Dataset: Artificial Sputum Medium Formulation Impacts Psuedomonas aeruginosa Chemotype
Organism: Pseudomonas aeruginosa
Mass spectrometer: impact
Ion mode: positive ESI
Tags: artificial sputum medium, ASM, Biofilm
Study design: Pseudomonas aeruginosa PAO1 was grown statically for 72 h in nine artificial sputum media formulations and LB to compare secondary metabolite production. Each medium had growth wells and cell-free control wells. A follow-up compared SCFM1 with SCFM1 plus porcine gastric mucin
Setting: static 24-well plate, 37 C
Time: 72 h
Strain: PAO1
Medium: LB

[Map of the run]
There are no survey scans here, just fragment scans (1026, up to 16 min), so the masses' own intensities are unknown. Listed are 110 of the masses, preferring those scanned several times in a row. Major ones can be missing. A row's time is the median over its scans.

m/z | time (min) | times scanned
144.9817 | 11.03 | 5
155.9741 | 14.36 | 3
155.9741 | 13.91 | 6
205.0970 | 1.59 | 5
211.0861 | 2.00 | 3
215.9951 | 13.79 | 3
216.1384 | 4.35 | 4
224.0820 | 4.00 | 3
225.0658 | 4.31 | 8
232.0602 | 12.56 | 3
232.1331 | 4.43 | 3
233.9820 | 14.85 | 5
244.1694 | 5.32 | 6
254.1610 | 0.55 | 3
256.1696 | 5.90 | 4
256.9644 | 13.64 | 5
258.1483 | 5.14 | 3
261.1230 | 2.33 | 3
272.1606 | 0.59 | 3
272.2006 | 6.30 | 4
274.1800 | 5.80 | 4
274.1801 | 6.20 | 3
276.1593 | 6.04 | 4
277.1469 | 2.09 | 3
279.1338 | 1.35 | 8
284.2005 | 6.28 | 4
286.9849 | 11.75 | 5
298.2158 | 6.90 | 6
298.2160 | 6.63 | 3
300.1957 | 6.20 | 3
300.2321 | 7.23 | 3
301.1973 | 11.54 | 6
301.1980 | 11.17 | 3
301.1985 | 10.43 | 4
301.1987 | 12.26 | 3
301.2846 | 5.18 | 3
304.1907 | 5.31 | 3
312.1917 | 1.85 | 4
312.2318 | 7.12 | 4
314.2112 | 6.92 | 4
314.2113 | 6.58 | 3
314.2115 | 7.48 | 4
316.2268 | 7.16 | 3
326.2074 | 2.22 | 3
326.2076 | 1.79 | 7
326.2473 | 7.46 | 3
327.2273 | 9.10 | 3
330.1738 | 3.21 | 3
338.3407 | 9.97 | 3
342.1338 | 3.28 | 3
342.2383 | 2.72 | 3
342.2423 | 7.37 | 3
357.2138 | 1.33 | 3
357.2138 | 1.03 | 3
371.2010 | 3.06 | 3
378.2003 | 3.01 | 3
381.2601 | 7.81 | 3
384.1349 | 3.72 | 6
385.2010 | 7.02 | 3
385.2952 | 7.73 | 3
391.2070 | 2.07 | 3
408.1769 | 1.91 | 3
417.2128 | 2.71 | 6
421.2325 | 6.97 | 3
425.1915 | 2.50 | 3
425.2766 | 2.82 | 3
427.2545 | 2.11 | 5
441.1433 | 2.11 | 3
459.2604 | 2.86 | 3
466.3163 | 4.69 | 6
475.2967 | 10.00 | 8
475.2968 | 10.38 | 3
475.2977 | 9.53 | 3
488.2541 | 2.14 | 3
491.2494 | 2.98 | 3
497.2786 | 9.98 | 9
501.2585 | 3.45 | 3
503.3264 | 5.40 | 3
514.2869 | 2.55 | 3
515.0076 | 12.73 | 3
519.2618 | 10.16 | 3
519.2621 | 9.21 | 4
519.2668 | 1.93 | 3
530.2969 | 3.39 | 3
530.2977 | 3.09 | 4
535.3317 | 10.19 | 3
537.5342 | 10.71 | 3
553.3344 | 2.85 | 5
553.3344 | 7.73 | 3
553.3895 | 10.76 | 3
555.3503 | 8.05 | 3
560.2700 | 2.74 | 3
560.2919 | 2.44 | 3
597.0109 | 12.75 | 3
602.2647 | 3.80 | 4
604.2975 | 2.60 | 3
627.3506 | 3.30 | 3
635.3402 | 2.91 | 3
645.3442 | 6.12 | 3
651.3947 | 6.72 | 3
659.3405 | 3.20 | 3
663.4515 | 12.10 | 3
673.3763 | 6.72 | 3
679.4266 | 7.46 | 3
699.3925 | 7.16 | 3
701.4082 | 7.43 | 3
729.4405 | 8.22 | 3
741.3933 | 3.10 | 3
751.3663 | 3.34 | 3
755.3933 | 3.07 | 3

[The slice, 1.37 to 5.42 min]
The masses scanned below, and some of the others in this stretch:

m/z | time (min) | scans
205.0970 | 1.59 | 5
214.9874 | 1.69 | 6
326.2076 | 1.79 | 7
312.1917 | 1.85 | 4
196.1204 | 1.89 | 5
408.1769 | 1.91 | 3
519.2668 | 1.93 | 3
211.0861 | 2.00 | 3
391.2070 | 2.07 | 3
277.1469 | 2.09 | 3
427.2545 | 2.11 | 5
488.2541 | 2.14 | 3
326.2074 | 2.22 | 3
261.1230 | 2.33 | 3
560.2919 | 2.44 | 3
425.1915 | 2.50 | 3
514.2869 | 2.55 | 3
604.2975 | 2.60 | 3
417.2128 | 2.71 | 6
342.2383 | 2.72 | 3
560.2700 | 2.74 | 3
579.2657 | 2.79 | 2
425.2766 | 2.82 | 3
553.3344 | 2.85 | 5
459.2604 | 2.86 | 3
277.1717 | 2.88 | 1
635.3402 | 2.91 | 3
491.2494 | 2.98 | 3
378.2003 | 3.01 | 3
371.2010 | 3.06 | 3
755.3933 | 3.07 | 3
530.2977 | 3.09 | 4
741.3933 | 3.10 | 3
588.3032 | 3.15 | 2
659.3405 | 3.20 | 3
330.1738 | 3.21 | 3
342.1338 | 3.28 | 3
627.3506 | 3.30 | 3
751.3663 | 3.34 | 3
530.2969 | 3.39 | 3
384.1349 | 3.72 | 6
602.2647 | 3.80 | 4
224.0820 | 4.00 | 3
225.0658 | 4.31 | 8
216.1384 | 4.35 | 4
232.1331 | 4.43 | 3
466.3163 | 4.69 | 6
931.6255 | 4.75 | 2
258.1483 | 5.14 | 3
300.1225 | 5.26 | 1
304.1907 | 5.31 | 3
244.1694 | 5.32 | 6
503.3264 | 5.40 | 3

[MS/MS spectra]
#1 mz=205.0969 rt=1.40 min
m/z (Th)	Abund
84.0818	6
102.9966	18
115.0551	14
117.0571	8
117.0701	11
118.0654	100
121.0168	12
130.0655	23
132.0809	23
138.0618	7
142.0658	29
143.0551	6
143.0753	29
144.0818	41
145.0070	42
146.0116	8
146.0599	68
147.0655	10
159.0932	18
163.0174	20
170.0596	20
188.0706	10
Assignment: Tentatively Tryptophan, NC(Cc1c[nH]c2ccccc12)C(=O)O (C11H12N2O2, [M+H]+). Estimated probability 0.67. Class: Indoles and derivatives. This scan alone may not settle the call.
Possible structures for C11H12N2O2 [M+H]+ (probability):
  Tryptophan, NC(Cc1c[nH]c2ccccc12)C(=O)O (0.67)
  none of these (0.33)
Peak assignments:
  188.0706 C11H10NO2+ (NH3 lost)
  170.0596 C11H8NO+ (H2O + NH3 lost)
  146.0599 C9H8NO+ (C2H5NO lost)
  142.0658 C10H8N+ (CH5NO2 lost)
  132.0809 C9H10N+ (C2H3NO2 lost)
  130.0655 C9H8N+ (C2H5NO2 lost)
  118.0654 C8H8N+ (C3H5NO2 lost)
  117.0701 C9H9+ (C2H4N2O2 lost)

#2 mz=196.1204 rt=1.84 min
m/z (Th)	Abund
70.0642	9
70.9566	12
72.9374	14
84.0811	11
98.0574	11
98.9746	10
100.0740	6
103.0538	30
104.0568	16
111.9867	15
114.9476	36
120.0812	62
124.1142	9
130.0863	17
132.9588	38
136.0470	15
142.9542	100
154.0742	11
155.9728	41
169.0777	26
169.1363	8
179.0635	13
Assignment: Precursor loses C3H6 to 154.0742. By mass alone: 130.0863 C6H12NO2+.

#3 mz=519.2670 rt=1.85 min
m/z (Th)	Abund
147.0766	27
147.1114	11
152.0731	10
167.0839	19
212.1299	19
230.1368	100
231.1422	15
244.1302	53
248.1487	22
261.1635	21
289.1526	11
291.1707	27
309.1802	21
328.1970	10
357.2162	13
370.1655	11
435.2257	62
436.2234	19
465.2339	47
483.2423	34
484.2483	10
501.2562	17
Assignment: Best ion formula, uncertain: C22H39N4O10+. This scan alone may not settle the call. Estimated probability 0.74.
Peak assignments:
  501.2562 C22H37N4O9+ (H2O lost)
  483.2423 C22H35N4O8+ (2 H2O lost)
  465.2339 C22H33N4O7+ (3 H2O lost)
  370.1655 C21H24NO5+
  357.2162 C21H29N2O3+
  328.1970 C13H30NO8+
  309.1802 C16H25N2O4+
  291.1707 C16H23N2O3+
  261.1635 C20H21+
  248.1487 C11H22NO5+
  212.1299 C14H16N2+•
  147.0766 C5H11N2O3+

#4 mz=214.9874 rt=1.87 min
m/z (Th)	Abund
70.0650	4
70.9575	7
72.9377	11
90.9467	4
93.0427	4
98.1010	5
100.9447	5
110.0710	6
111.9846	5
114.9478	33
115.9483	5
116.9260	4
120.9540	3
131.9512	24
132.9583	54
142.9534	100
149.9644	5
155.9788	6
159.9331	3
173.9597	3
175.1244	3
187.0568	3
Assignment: Likely inorganic or metal-containing ion. Estimated probability 0.80.

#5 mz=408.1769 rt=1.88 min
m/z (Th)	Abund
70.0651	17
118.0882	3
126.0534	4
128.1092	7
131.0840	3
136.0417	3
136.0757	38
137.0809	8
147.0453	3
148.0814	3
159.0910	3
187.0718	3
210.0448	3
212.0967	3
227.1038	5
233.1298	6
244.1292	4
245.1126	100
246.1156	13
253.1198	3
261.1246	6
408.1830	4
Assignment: [M+H]+ of C19H25N3O7; a weak lead is Tyr-Pro-Glu, NC(Cc1ccc(O)cc1)C(=O)N1CCCC1C(=O)NC(CCC(=O)O)C(=O)O or something close to it. Estimated probability 0.64.
Peak assignments:
  245.1126 C10H17N2O5+
  136.0757 C8H10NO+
  70.0651 C4H8N+

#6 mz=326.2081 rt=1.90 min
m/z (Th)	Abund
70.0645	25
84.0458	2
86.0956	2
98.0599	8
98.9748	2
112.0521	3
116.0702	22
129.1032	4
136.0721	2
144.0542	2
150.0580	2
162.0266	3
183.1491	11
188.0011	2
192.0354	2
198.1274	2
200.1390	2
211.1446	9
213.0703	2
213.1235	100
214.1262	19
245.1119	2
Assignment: [M+H]+ of C16H27N3O4; a weak lead is Ile-Pro-Pro, CCC(C)C(N)C(=O)N1CCCC1C(=O)N1CCCC1C(=O)O or something close to it. Estimated probability 0.52. Class: Polypeptides.
Possible structures for C16H27N3O4 [M+H]+ (probability):
  Ile-Pro-Pro, CCC(C)C(N)C(=O)N1CCCC1C(=O)N1CCCC1C(=O)O (0.34)
  Leu-Pro-Pro, CC(C)CC(N)C(=O)N1CCCC1C(=O)N1CCCC1C(=O)O (0.30)
  none of these (0.36)
Peak assignments:
  213.1235 C10H17N2O3+
  211.1446 C11H19N2O2+
  183.1491 C10H19N2O+
  116.0702 C5H10NO2+
  98.0599 C5H8NO+
  70.0645 C4H8N+

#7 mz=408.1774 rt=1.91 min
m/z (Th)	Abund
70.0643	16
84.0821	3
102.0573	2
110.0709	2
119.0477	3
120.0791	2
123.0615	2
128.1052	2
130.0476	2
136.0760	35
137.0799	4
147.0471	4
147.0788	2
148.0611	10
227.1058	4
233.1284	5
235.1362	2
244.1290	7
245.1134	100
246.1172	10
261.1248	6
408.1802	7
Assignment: [M+H]+ of C19H25N3O7; a weak lead is Tyr-Pro-Glu, NC(Cc1ccc(O)cc1)C(=O)N1CCCC1C(=O)NC(CCC(=O)O)C(=O)O or something close to it. Estimated probability 0.66.
Peak assignments:
  408.1802 precursor
  245.1134 C10H17N2O5+
  244.1290 C10H18N3O4+
  233.1284 C13H17N2O2+
  227.1058 C15H15O2+
  148.0611 C5H10NO4+
  136.0760 C8H10NO+
  70.0643 C4H8N+

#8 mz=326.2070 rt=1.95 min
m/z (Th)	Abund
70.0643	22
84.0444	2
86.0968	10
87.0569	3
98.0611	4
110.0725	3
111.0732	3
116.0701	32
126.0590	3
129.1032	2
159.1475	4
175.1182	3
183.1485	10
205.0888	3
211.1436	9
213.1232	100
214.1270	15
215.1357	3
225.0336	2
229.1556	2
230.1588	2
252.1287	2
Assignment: [M+H]+ of C16H27N3O4; a weak lead is Ile-Pro-Pro, CCC(C)C(N)C(=O)N1CCCC1C(=O)N1CCCC1C(=O)O or something close to it. Estimated probability 0.52. Class: Polypeptides.
Possible structures for C16H27N3O4 [M+H]+ (probability):
  Ile-Pro-Pro, CCC(C)C(N)C(=O)N1CCCC1C(=O)N1CCCC1C(=O)O (0.34)
  Leu-Pro-Pro, CC(C)CC(N)C(=O)N1CCCC1C(=O)N1CCCC1C(=O)O (0.30)
  none of these (0.36)
Peak assignments:
  213.1232 C10H17N2O3+
  211.1436 C11H19N2O2+
  183.1485 C10H19N2O+
  116.0701 C5H10NO2+
  86.0968 C5H12N+
  70.0643 C4H8N+

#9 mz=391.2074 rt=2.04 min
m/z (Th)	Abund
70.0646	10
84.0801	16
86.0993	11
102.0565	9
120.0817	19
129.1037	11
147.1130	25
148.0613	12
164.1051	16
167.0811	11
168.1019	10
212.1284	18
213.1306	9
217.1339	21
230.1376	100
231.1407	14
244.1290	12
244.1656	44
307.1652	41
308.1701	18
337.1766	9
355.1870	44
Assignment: Ion C17H31N2O8+, likely [M+H]+ of C17H30N2O8; structure open. Estimated probability 0.87. Class: Carboxylic acids and derivatives. This scan alone may not settle the call.
Peak assignments:
  307.1652 C16H23N2O4+
  230.1376 C11H20NO4+
  212.1284 C11H18NO3+
  168.1019 C9H14NO2+
  167.0811 C8H11N2O2+
  147.1130 C6H15N2O2+
  84.0801 C5H10N+
  70.0646 C4H8N+

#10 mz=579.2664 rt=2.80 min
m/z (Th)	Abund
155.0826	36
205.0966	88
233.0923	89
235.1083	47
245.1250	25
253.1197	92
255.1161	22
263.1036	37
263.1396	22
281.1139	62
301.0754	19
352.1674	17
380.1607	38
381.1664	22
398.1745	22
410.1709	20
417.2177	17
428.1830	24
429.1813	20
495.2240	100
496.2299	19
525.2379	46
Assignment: Ion C27H39N4O10+, likely [M+H]+ of C27H38N4O10; structure open. Estimated probability 0.85.
Possible structures for C27H38N4O10 [M+H]+ (probability):
  O=C(CNCC(=O)N1CCCC1C(=O)NC(Cc1ccccc1)C(=O)N1CCCC1C(=O)O)C(O)C(O)C(O)CO (in silico) (0.17)
  none of these (0.83)
Peak assignments:
  495.2240 C26H31N4O6+
  429.1813 C26H25N2O4+
  410.1709 C24H26O6+•
  398.1745 C26H24NO3+
  381.1664 C21H23N3O4+•
  380.1607 C23H24O5+•
  352.1674 C22H24O4+•
  255.1161 C20H15+
  253.1197 C15H15N3O+•
  233.0923 C12H13N2O3+
  205.0966 C11H13N2O2+

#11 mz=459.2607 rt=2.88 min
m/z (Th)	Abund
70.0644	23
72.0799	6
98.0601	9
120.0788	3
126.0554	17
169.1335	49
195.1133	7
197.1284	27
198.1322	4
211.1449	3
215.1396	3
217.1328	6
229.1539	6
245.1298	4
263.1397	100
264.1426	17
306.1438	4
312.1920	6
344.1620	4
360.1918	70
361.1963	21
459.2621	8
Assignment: Ion C24H35N4O5+, likely [M+H]+ of C24H34N4O5; structure open. Estimated probability 0.97. Class: Polypeptides.
Possible structures for C24H34N4O5 [M+H]+ (probability):
  CC(C)C(N)C(=O)N1CCCC1C(=O)N1CCCC1C(=O)NC(Cc1ccccc1)C(=O)O (in silico) (0.22)
  none of these (0.78)
Peak assignments:
  459.2621 precursor
  360.1918 C19H26N3O4+ (C5H9NO lost)
  312.1920 C15H26N3O4+
  229.1539 C11H21N2O3+
  217.1328 C13H17N2O+
  197.1284 C10H17N2O2+
  195.1133 C10H15N2O2+
  169.1335 C9H17N2O+
  126.0554 C6H8NO2+
  98.0601 C5H8NO+
  72.0799 C4H10N+
  70.0644 C4H8N+

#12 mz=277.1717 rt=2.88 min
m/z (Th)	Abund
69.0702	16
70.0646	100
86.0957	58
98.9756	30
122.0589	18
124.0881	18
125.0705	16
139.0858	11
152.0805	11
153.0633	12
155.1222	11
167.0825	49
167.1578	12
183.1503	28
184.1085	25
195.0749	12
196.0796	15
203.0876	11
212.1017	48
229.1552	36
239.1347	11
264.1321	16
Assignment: By mass alone: 86.0957 C5H12N+, 70.0646 C4H8N+, 69.0702 C5H9+. Commonly read as 86.0957 (leucine or isoleucine immonium), 70.0646 (proline immonium), though other structures fit.

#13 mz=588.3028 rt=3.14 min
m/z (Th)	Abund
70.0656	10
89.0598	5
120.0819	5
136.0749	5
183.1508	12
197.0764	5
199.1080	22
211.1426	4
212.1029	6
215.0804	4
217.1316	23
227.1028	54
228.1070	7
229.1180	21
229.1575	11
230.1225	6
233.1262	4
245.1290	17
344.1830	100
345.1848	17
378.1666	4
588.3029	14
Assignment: Ion C29H42N5O8+, likely [M+H]+ of C29H41N5O8; structure open. Estimated probability 0.96. Class: Polypeptides.
Possible structures for C29H41N5O8 [M+H]+ (probability):
  CC(C)C(NC(=O)C(CCC(=O)O)NC(=O)C1CCCN1C(=O)C(Cc1ccccc1)NC(=O)C1CCCN1)C(=O)O (in silico) (0.18)
  CC(C)C(NC(=O)C(CCC(=O)O)NC(=O)C1CCCN1C(=O)C1CCCN1C(=O)C(N)Cc1ccccc1)C(=O)O (in silico) (0.03)
  none of these (0.79)
Peak assignments:
  588.3029 precursor
  245.1290 C14H17N2O2+
  229.1575 C16H21O+
  229.1180 C10H17N2O4+
  227.1028 C10H15N2O4+
  217.1316 C11H15N5+•
  212.1029 C9H14N3O3+
  199.1080 C9H15N2O3+
  197.0764 C5H13N2O6+
  136.0749 C8H10NO+
  70.0656 C4H8N+

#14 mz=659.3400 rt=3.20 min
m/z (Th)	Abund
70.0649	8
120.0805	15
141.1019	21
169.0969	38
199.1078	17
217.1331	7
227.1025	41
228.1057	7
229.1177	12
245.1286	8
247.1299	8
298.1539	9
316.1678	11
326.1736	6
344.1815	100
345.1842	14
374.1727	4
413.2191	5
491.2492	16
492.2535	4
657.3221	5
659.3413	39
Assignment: Ion C32H47N6O9+, likely [M+H]+ of C32H46N6O9; structure open. Estimated probability 1.00. Class: Carboxylic acids and derivatives.
Possible structures for C32H46N6O9 [M+H]+ (probability):
  CC(N)C(=O)N1CCCC1C(=O)NC(Cc1ccccc1)C(=O)N1CCCC1C(=O)NC(CCC(=O)O)C(=O)NC(C(=O)O)C(C)C (in silico) (0.23)
  none of these (0.77)
Peak assignments:
  659.3413 precursor
  491.2492 C24H35N4O7+
  344.1815 C15H26N3O6+
  326.1736 C20H24NO3+
  316.1678 C20H20N4+•
  298.1539 C17H20N3O2+
  247.1299 C11H15N6O+
  245.1286 C14H17N2O2+
  229.1177 C10H17N2O4+
  227.1025 C10H15N2O4+
  217.1331 C13H17N2O+
  199.1078 C9H15N2O3+
  169.0969 C8H13N2O2+
  141.1019 C7H13N2O+
  120.0805 C8H10N+
  70.0649 C4H8N+

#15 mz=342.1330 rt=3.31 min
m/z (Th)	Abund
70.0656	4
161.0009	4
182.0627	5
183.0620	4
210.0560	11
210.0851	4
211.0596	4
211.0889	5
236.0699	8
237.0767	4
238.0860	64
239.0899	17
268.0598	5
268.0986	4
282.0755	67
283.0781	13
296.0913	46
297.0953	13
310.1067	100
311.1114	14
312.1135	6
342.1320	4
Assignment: Ion formula C19H20NO5+; adduct and structure open. Estimated probability 0.98.
Peak assignments:
  342.1320 precursor
  310.1067 C18H16NO4+ (CH4O lost)
  296.0913 C17H14NO4+ (C2H6O lost)
  282.0755 C16H12NO4+ (C3H8O lost)
  268.0598 C15H10NO4+ (C4H10O lost)
  238.0860 C15H12NO2+
  236.0699 C15H10NO2+

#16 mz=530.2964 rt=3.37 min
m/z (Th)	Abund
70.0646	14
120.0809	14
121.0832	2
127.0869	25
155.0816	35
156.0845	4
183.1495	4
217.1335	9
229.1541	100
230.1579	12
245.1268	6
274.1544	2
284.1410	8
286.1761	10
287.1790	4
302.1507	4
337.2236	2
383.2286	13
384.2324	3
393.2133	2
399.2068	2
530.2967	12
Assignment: Ion C27H40N5O6+, likely [M+H]+ of C27H39N5O6; structure open. Estimated probability 0.98.
Possible structures for C27H39N5O6 [M+H]+ (probability):
  CCC(C)C(NC(=O)C1CCCN1C(=O)C(Cc1ccccc1)NC(=O)C1CCCN1C(=O)CN)C(=O)O (0.49)
  CC(C)CC(NC(=O)C1CCCN1C(=O)C(Cc1ccccc1)NC(=O)C1CCCN1C(=O)CN)C(=O)O (0.21)
  none of these (0.30)
Peak assignments:
  530.2967 precursor
  383.2286 C18H31N4O5+
  286.1761 C13H24N3O4+
  229.1541 C11H21N2O3+
  217.1335 C13H17N2O+
  155.0816 C7H11N2O2+
  127.0869 C6H11N2O+
  120.0809 C8H10N+
  70.0646 C4H8N+

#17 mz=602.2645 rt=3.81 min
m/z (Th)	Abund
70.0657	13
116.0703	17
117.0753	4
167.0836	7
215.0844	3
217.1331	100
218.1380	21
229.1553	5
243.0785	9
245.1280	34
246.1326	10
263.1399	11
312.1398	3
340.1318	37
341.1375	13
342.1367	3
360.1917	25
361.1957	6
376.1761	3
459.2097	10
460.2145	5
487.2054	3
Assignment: Ion C29H40N5O7S+, likely [M+H]+ of C29H39N5O7S; structure open. Estimated probability 0.95.
Possible structures for C29H39N5O7S [M+H]+ (probability):
  CSCCC(NC(=O)C1CCC(=O)N1)C(=O)N1CCCC1C(=O)NC(Cc1ccccc1)C(=O)N1CCCC1C(=O)O (in silico) (0.22)
  none of these (0.78)
Peak assignments:
  459.2097 C28H31N2O2S+
  340.1318 C15H22N3O4S+
  245.1280 C14H17N2O2+
  217.1331 C13H17N2O+
  116.0703 C5H10NO2+
  70.0657 C4H8N+

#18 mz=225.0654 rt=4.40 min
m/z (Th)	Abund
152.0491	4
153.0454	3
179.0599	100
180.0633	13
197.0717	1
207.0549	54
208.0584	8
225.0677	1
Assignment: phenazine-1-carboxylic acid, C13H8N2O2, [M+H]+, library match (level 2). SMILES O=C(O)c1cccc2nc3ccccc3nc12. (Diazanaphthalenes).
Peak assignments:
  225.0677 precursor
  207.0549 C13H7N2O+ (H2O lost)
  179.0599 C12H7N2+ (CH2O2 lost)
  152.0491 C11H6N+ (C2H3NO2 lost)

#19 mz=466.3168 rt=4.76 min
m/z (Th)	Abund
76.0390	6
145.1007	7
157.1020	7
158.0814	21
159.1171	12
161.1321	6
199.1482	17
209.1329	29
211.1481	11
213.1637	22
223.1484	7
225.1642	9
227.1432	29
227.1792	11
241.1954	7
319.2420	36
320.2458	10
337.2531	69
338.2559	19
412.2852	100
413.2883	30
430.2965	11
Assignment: Level 2: glycocholic acid | C26H43NO6 | [M+H]+ | CC(CCC(=O)NCC(=O)O)C1CCC2C3C(O)CC4CC(O)CCC4(C)C3CC(O)C12C. Class: Lipids and lipid-like molecules > Steroids and steroid derivatives.
Peak assignments:
  412.2852 C26H38NO3+ (3 H2O lost)
  337.2531 C24H33O+
  319.2420 C24H31+
  241.1954 C18H25+
  227.1792 C17H23+
  227.1432 C16H19O+
  225.1642 C17H21+
  223.1484 C17H19+
  213.1637 C16H21+
  211.1481 C16H19+
  209.1329 C16H17+
  199.1482 C15H19+
  161.1321 C12H17+
  159.1171 C12H15+
  158.0814 C7H12NO3+ from *C(C)CCC(=O)NCC(=O)O
  145.1007 C11H13+
  76.0390 C2H6NO2+

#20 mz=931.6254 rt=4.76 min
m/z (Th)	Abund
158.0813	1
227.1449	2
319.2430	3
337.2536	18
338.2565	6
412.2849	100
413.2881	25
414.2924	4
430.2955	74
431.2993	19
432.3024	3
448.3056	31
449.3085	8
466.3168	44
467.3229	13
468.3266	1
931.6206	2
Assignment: Comes out with scan 19, and together they fit one molecule, C26H43NO6, as [M+H]+ there and [2M+H]+ here. The ion is then C52H87N2O12+.
Peak assignments:
  931.6206 precursor
  466.3168 C26H44NO6+
  448.3056 C26H42NO5+
  430.2955 C26H40NO4+
  412.2849 C26H38NO3+

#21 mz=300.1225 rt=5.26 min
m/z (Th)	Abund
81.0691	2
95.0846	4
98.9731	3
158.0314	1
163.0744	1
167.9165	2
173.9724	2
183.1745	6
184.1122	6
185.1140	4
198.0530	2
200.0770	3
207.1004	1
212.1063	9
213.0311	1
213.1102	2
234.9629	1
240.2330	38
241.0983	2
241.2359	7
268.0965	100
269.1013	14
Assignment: Ion C17H18NO4+, likely [M+H]+ of C17H17NO4; structure open. Estimated probability 0.90.
Possible structures for C17H17NO4 [M+H]+ (probability):
  COC(=O)c1cc2cc3c4c(c2oc1=O)CCCN4CCC3 (in silico) (0.21)
  none of these (0.79)
Peak assignments:
  268.0965 C16H14NO3+ (CH4O lost)
  212.1063 C14H14NO+ (C3H4O3 lost)
  184.1122 C13H14N+

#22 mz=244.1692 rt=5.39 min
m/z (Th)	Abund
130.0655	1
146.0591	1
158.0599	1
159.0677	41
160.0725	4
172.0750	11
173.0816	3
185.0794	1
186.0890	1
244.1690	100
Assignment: HHQ, CCCCCCCc1cc(=O)c2ccccc2[nH]1; C16H21NO, [M+H]+. No standard was run. Estimated probability 1.00. Class: Quinolines and derivatives.
Possible structures for C16H21NO [M+H]+ (probability):
  HHQ, CCCCCCCc1cc(=O)c2ccccc2[nH]1 (1.00)
  none of these (0.00)
Peak assignments:
  244.1690 precursor
  172.0750 C11H10NO+ from *CCc1cc(=O)c2ccccc2[nH]1
  159.0677 C10H9NO+•

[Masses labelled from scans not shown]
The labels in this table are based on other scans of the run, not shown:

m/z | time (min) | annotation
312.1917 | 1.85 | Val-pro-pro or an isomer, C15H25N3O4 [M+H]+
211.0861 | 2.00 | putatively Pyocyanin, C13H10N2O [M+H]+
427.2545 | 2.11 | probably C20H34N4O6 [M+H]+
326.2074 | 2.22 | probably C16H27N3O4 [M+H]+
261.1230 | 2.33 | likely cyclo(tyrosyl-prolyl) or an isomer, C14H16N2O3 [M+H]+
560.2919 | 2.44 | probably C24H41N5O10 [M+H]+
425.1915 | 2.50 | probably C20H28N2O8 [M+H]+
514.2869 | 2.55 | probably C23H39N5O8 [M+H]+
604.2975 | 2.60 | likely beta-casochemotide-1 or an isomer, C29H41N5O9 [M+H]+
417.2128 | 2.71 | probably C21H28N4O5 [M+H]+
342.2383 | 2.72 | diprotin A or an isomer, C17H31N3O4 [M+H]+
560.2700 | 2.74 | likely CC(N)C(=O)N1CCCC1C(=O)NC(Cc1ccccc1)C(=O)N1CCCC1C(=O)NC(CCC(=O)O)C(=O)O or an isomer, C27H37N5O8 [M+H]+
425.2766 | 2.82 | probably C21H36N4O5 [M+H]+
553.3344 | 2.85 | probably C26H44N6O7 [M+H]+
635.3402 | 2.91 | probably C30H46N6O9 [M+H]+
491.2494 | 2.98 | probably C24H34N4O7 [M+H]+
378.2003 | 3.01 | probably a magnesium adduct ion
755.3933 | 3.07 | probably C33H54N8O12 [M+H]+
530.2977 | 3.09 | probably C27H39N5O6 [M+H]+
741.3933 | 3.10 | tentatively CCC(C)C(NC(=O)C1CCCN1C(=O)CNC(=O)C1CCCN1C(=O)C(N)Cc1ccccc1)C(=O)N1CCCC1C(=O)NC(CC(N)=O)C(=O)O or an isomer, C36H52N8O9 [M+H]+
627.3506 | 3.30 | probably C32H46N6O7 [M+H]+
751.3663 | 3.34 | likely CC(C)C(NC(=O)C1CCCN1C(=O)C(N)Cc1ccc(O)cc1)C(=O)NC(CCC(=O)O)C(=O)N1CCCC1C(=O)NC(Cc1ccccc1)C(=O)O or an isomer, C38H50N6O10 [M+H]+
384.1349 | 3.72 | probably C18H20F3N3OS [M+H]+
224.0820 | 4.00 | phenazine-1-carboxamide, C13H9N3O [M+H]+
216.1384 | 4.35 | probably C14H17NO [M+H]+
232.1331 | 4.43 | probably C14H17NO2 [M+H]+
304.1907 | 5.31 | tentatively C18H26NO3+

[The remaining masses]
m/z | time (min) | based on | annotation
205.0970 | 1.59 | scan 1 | tentatively Tryptophan, C11H12N2O2 [M+H]+
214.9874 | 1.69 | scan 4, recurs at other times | probably an inorganic or metal-containing ion (perhaps background, or a peak's tail)
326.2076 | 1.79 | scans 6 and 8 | tentatively Ile-Pro-Pro or an isomer, C16H27N3O4 [M+H]+
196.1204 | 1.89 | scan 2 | not assigned
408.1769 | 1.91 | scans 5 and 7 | tentatively Tyr-Pro-Glu or an isomer, C19H25N3O7 [M+H]+
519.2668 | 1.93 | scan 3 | tentatively C22H39N4O10+
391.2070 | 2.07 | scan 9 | probably C17H30N2O8 [M+H]+
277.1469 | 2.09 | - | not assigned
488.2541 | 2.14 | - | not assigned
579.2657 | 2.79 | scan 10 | probably C27H38N4O10 [M+H]+
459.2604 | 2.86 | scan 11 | probably C24H34N4O5 [M+H]+
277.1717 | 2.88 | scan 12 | not assigned
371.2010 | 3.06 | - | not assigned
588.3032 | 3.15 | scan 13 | probably C29H41N5O8 [M+H]+
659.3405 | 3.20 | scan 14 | probably C32H46N6O9 [M+H]+
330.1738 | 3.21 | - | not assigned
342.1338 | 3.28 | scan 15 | C19H20NO5+
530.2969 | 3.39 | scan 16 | probably C27H39N5O6 [M+H]+
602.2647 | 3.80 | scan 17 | probably C29H39N5O7S [M+H]+
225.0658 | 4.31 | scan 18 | putatively phenazine-1-carboxylic acid, C13H8N2O2 [M+H]+
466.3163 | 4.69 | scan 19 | putatively glycocholic acid, C26H43NO6 [M+H]+
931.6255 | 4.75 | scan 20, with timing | probably [2M+H]+ of the molecule that gives 466.3163 (putatively glycocholic acid)
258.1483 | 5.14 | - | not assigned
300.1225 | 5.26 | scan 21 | probably C17H17NO4 [M+H]+
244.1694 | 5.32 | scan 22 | HHQ, C16H21NO [M+H]+
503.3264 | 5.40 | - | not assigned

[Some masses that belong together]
- At 4.69 min, 2 masses probably come from one molecule, putatively glycocholic acid (C26H43NO6): 466.3163 [M+H]+ and 931.6255 [2M+H]+.